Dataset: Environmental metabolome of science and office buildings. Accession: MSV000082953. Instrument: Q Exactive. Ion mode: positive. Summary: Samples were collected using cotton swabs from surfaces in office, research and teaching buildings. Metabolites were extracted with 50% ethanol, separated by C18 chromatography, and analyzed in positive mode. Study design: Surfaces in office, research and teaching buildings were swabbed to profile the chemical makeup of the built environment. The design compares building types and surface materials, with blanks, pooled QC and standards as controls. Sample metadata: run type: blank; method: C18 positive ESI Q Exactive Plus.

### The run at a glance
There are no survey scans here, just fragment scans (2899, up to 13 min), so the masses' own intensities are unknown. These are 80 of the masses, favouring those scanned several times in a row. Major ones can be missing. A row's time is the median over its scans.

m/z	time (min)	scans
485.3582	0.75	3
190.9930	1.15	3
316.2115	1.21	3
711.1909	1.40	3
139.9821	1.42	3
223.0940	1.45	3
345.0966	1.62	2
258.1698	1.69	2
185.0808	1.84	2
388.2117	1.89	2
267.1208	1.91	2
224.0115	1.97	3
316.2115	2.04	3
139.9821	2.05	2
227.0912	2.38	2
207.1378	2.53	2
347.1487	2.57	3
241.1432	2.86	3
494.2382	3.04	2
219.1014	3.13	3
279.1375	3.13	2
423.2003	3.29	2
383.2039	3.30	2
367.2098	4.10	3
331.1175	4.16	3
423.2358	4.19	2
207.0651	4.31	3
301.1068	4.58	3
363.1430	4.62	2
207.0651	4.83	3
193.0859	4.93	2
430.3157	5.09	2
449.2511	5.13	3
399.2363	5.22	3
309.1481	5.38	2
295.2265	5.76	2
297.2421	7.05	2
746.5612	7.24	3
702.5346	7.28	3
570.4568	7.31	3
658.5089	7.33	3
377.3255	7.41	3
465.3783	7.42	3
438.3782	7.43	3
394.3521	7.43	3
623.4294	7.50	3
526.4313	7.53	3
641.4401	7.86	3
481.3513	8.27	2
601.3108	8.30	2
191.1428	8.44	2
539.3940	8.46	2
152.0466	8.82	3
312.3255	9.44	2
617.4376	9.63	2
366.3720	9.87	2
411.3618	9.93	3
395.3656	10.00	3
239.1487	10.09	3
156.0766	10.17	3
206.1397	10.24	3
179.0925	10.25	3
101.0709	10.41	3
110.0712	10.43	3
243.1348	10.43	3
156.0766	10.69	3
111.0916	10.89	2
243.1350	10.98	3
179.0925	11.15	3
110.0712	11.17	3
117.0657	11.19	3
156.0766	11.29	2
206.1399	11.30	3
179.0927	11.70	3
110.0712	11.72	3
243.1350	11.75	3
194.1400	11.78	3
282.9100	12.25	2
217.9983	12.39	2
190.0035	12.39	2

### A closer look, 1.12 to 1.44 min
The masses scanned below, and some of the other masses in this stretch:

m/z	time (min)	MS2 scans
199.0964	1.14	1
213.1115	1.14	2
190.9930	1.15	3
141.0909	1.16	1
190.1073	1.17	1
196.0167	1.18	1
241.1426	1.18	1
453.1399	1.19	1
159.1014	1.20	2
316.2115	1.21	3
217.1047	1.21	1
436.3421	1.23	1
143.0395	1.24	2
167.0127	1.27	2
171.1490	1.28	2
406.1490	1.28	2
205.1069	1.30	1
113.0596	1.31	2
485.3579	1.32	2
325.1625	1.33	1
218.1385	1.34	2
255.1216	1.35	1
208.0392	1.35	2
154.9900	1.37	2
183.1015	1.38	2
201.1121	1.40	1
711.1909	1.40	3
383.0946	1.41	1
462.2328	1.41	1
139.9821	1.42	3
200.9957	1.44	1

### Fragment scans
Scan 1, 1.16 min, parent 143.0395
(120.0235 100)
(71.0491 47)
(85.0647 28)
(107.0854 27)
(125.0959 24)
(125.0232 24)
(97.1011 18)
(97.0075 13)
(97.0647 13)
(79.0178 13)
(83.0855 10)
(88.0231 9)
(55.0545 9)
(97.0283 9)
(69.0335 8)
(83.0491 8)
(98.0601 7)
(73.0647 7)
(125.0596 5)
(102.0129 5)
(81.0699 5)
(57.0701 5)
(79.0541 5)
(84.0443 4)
Small ions: 98.0601 C5H8NO+, 97.0647 C6H9O+, 83.0491 C5H7O+, 71.0491 C4H7O+, 69.0335 C4H5O+.

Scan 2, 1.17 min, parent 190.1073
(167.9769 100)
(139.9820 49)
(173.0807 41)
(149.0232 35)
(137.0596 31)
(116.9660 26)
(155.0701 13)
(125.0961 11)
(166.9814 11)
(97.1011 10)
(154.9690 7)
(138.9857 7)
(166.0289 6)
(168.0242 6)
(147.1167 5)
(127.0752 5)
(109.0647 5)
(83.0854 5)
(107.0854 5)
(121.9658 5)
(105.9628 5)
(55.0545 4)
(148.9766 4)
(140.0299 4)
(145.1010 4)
Likely formula C8H12O4 ([M+NH4]+, ion C8H16NO4+). Some main peaks are unassigned, so the spectrum may be mixed.

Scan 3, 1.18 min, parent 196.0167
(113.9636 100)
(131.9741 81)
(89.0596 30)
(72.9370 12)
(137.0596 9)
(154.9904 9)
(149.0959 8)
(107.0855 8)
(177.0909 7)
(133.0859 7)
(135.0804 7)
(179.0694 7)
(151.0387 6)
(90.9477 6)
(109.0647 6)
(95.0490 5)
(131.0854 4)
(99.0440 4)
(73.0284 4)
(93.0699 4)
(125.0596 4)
Likely iron adduct ion: FeC6H10N3O+. Confidence 0.73.

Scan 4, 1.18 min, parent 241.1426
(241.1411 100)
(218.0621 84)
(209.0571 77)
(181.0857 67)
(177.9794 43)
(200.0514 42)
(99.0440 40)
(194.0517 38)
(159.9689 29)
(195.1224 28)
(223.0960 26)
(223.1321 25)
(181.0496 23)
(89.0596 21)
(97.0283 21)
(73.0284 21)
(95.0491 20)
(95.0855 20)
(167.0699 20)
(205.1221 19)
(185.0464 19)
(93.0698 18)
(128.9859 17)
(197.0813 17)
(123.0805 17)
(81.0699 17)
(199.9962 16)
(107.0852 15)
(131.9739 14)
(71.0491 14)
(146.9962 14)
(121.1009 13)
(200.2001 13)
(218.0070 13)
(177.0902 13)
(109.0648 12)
Neutral losses: H2O to 223.1321, 2 H2O to 205.1221, C6H10O4 to 95.0855. Small ions: 123.0805 C8H11O+, 121.1009 C9H13+, 109.0648 C7H9O+, 107.0852 C8H11+, 99.0440 C5H7O2+, 97.0283 C5H5O2+, 95.0855 C7H11+, 95.0491 C6H7O+, 93.0698 C7H9+, 89.0596 C4H9O2+, 81.0699 C6H9+, 73.0284 C3H5O2+, 71.0491 C4H7O+.

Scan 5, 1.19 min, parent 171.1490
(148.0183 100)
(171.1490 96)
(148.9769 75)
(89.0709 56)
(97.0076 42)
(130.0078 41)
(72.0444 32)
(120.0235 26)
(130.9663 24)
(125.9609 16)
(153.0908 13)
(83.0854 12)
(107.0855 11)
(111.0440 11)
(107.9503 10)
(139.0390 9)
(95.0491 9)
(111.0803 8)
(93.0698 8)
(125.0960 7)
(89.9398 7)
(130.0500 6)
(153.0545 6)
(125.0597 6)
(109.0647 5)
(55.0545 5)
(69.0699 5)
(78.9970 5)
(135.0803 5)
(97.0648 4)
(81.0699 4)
Ion formula C9H19N2O+; adduct and structure open. This scan alone may not settle the call. Some main peaks are unassigned, so the spectrum may be mixed.

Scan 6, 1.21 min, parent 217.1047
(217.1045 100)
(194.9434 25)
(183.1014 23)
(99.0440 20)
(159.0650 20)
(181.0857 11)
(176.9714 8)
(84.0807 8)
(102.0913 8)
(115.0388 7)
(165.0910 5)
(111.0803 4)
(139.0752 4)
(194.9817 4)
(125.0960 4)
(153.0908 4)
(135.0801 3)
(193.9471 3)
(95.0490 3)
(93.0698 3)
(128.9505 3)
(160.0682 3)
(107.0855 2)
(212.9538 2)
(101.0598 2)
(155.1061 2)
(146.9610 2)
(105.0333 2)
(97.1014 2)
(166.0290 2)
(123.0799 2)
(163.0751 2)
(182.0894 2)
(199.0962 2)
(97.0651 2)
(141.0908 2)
Small ions: 159.0650 C7H11O4+, 155.1061 C9H15O2+, 123.0799 C8H11O+, 107.0855 C8H11+, 93.0698 C7H9+, 84.0807 C5H10N+.

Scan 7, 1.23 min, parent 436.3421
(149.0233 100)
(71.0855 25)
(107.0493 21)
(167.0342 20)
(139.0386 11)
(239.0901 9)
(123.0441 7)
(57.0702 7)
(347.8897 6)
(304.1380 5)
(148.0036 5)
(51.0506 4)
Likely formula C26H42O4 ([M+NH4]+, ion C26H46NO4+). Confidence 0.89. Likely class: Benzene and substituted derivatives.
Possible structures for C26H42O4 [M+NH4]+ (probability):
- Dinonyl phthalate, CCCCCCCCCOC(=O)c1ccccc1C(=O)OCCCCCCCCC (0.11)
- Octyl decyl phthalate, CCCCCCCCCCOC(=O)c1ccccc1C(=O)OCCCCCCCC (0.05)
- 1-O-heptyl 2-O-undecyl benzene-1,2-dicarboxylate, CCCCCCCCCCCOC(=O)c1ccccc1C(=O)OCCCCCCC (0.04)
- bis(2-ethylheptyl) benzene-1,2-dicarboxylate, CCCCCC(CC)COC(=O)c1ccccc1C(=O)OCC(CC)CCCCC (0.03)
- other (0.77)
Assigned peaks:
- 57.0702 C4H9+
- 71.0855 C5H11+
- 107.0493 C7H7O+
- 123.0441 C7H7O2+
- 139.0386 C7H7O3+
- 149.0233 C8H5O3+
- 167.0342 C8H7O4+

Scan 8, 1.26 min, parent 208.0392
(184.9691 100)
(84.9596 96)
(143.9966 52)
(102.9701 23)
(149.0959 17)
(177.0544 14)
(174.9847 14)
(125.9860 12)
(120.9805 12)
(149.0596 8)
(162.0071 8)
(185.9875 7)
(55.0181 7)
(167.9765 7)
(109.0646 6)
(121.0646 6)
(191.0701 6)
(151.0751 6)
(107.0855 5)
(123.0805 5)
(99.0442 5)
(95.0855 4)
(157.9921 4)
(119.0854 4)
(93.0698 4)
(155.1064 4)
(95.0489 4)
Small ions: 55.0181 C3H3O+.

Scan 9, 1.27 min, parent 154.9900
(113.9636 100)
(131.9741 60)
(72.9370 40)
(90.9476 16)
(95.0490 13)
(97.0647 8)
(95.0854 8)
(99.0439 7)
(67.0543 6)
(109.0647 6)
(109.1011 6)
Likely inorganic or metal-containing ion. Confidence 0.80.

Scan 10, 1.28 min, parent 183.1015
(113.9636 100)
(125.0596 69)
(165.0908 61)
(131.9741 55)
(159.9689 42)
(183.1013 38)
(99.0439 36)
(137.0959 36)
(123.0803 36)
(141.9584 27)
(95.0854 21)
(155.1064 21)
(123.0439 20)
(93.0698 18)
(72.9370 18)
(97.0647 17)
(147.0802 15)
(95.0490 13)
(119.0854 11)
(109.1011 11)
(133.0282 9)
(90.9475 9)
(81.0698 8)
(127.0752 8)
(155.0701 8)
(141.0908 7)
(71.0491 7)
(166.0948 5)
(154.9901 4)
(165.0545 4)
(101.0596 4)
Likely formula C10H14O3 ([M+H]+, ion C10H15O3+). Confidence 0.79.
Assigned peaks:
- 71.0491 C4H7O+
- 81.0698 C6H9+
- 93.0698 C7H9+
- 95.0490 C6H7O+
- 95.0854 C7H11+
- 97.0647 C6H9O+
- 99.0439 C5H7O2+
- 101.0596 C5H9O2+
- 109.1011 C8H13+
- 119.0854 C9H11+
- 123.0439 C7H7O2+
- 123.0803 C8H11O+
- 125.0596 C7H9O2+
- 127.0752 C7H11O2+
- 137.0959 C9H13O+
- 141.0908 C8H13O2+
- 147.0802 C10H11O+
- 155.0701 C8H11O3+
- 155.1064 C9H15O2+
- 165.0908 C10H13O2+
- 183.1013 precursor

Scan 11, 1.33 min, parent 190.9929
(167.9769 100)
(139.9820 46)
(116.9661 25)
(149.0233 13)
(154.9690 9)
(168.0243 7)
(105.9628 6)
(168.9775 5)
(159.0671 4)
Likely inorganic or metal-containing ion. Confidence 0.80.

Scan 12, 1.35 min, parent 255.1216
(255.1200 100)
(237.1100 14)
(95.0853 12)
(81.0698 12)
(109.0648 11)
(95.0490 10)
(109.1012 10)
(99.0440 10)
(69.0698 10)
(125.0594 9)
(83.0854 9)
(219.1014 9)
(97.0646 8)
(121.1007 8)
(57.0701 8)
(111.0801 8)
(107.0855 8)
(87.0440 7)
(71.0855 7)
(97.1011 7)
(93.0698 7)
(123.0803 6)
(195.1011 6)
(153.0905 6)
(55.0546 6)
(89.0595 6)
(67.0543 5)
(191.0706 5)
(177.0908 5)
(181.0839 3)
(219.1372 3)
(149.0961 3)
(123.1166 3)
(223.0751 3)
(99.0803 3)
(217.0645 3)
Neutral losses: H2O to 237.1100, 2 H2O to 219.1014, C6H10O4 to 109.0648, C6H10O5 to 93.0698. Small ions: 149.0961 C10H13O+, 125.0594 C7H9O2+, 123.1166 C9H15+, 123.0803 C8H11O+, 121.1007 C9H13+, 111.0801 C7H11O+, 109.1012 C8H13+, 109.0648 C7H9O+, 107.0855 C8H11+, 99.0803 C6H11O+, 99.0440 C5H7O2+, 97.1011 C7H13+, 97.0646 C6H9O+, 95.0853 C7H11+, 95.0490 C6H7O+, 93.0698 C7H9+, 89.0595 C4H9O2+, 87.0440 C4H7O2+, 83.0854 C6H11+, 81.0698 C6H9+, 71.0855 C5H11+, 69.0698 C5H9+, 67.0543 C5H7+, 57.0701 C4H9+, 55.0546 C4H7+.

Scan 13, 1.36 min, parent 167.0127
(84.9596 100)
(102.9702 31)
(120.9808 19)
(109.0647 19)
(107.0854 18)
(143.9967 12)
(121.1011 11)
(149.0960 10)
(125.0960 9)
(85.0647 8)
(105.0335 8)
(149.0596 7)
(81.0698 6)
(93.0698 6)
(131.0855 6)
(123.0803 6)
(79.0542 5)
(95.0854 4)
Likely calcium adduct ion: CaC5H7N2O2+. Confidence 0.54.

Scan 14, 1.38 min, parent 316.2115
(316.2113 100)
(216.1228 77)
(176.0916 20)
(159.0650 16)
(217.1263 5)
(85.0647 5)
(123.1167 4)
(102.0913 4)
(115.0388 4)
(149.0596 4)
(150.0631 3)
Tentatively COC(=O)CCC(=O)OCCN1C(C)(C)CC(O)CC1(C)C (C16H29NO5, [M+H]+). Confidence 0.66.
Possible structures for C16H29NO5 [M+H]+ (probability):
- COC(=O)CCC(=O)OCCN1C(C)(C)CC(O)CC1(C)C (0.66)
- C=C(CC(=O)OC)OOCCN1C(C)(C)CC(O)CC1(C)C (0.06)
- COC(=O)CCC(=O)OCCN1C(C)(C)CCC(O)C1(C)C (0.03)
- other (0.25)
Assigned peaks:
- 85.0647 C5H9O+
- 102.0913 C5H12NO+
- 115.0388 C5H7O3+
- 123.1167 C9H15+
- 149.0596 C9H9O2+
- 159.0650 C7H11O4+
- 176.0916 C7H14NO4+
- 216.1228 C10H18NO4+
- 316.2113 precursor

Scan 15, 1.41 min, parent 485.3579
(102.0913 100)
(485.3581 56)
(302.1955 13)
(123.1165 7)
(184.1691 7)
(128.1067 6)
Likely CC1(C)CC(OC(=O)CCC(=O)OC2CC(C)(C)N(CCO)C(C)(C)C2)CC(C)(C)N1CCO (C26H48N2O6, [M+H]+). Confidence 0.72. Likely class: Piperidines.
Possible structures for C26H48N2O6 [M+H]+ (probability):
- CC1(C)CC(OC(=O)CCC(=O)OC2CC(C)(C)N(CCO)C(C)(C)C2)CC(C)(C)N1CCO (0.72)
- CCON1C(C)(C)CC(OC(=O)CCC(=O)OC2CC(C)(C)N(OCC)C(C)(C)C2)CC1(C)C (0.04)
- other (0.24)
Assigned peaks:
- 102.0913 C5H12NO+
- 123.1165 C9H15+
- 128.1067 C7H14NO+
- 184.1691 C11H22NO+
- 302.1955 C15H28NO5+
- 485.3581 precursor

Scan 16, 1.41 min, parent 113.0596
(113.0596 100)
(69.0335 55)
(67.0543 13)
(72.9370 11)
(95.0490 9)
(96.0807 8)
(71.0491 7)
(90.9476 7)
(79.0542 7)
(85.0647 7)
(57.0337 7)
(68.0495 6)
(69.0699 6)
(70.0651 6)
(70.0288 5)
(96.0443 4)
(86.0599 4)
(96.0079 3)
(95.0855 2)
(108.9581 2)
Neutral losses: H2O to 95.0490, CO to 85.0647, C2H2O to 71.0491, CH2O2 to 67.0543. Small ions: 95.0490 C6H7O+, 85.0647 C5H9O+, 79.0542 C6H7+, 71.0491 C4H7O+, 70.0288 C3H4NO+, 69.0699 C5H9+, 69.0335 C4H5O+, 68.0495 C4H6N+, 67.0543 C5H7+, 57.0337 C3H5O+.

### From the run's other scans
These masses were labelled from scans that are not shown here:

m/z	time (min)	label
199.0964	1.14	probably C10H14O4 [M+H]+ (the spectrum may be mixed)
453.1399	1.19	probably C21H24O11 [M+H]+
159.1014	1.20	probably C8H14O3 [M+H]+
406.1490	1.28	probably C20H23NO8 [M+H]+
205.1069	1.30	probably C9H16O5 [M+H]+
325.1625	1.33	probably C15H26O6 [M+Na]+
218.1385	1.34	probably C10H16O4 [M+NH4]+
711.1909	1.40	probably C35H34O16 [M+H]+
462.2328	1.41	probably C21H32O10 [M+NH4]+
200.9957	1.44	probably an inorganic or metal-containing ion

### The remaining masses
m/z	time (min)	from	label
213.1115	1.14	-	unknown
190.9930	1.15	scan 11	probably an inorganic or metal-containing ion
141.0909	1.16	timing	probably [M+H-H2O]+ of the molecule that gives 159.1014 (C8H14O3)
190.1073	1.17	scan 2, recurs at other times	probably C8H12O4 [M+NH4]+ (the spectrum may be mixed) (perhaps background, or a peak's tail)
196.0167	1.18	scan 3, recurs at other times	probably an iron adduct ion (perhaps background, or a peak's tail)
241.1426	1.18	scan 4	unknown
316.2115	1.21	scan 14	tentatively COC(=O)CCC(=O)OCCN1C(C)(C)CC(O)CC1(C)C, C16H29NO5 [M+H]+, usually a lab contaminant
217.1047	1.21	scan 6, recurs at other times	unknown (perhaps background, or a peak's tail)
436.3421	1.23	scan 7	probably C26H42O4 [M+NH4]+
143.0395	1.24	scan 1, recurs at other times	unknown (perhaps background, or a peak's tail)
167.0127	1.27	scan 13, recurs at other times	probably a calcium adduct ion (perhaps background, or a peak's tail)
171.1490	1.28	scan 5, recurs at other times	probably C9H19N2O+ (the spectrum may be mixed) (perhaps background, or a peak's tail)
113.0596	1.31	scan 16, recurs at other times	unknown (perhaps background, or a peak's tail)
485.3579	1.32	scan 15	likely CC1(C)CC(OC(=O)CCC(=O)OC2CC(C)(C)N(CCO)C(C)(C)C2)CC(C)(C)N1CCO, C26H48N2O6 [M+H]+, usually a lab contaminant
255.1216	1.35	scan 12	unknown
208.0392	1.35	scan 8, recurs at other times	unknown (perhaps background, or a peak's tail)
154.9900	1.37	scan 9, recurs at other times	probably an inorganic or metal-containing ion (perhaps background, or a peak's tail)
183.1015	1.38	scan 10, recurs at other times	probably C10H14O3 [M+H]+ (perhaps background, or a peak's tail)
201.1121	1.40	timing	probably [M+H]+ of the molecule that gives 218.1385 (C10H16O4)
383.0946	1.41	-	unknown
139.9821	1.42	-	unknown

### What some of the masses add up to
- At 1.20 min, 2 masses probably come from one molecule, C8H14O3: 159.1014 [M+H]+ and 141.0909 [M+H-H2O]+.
- At 1.34 min, 2 masses probably come from one molecule, C10H16O4: 218.1385 [M+NH4]+ and 201.1121 [M+H]+.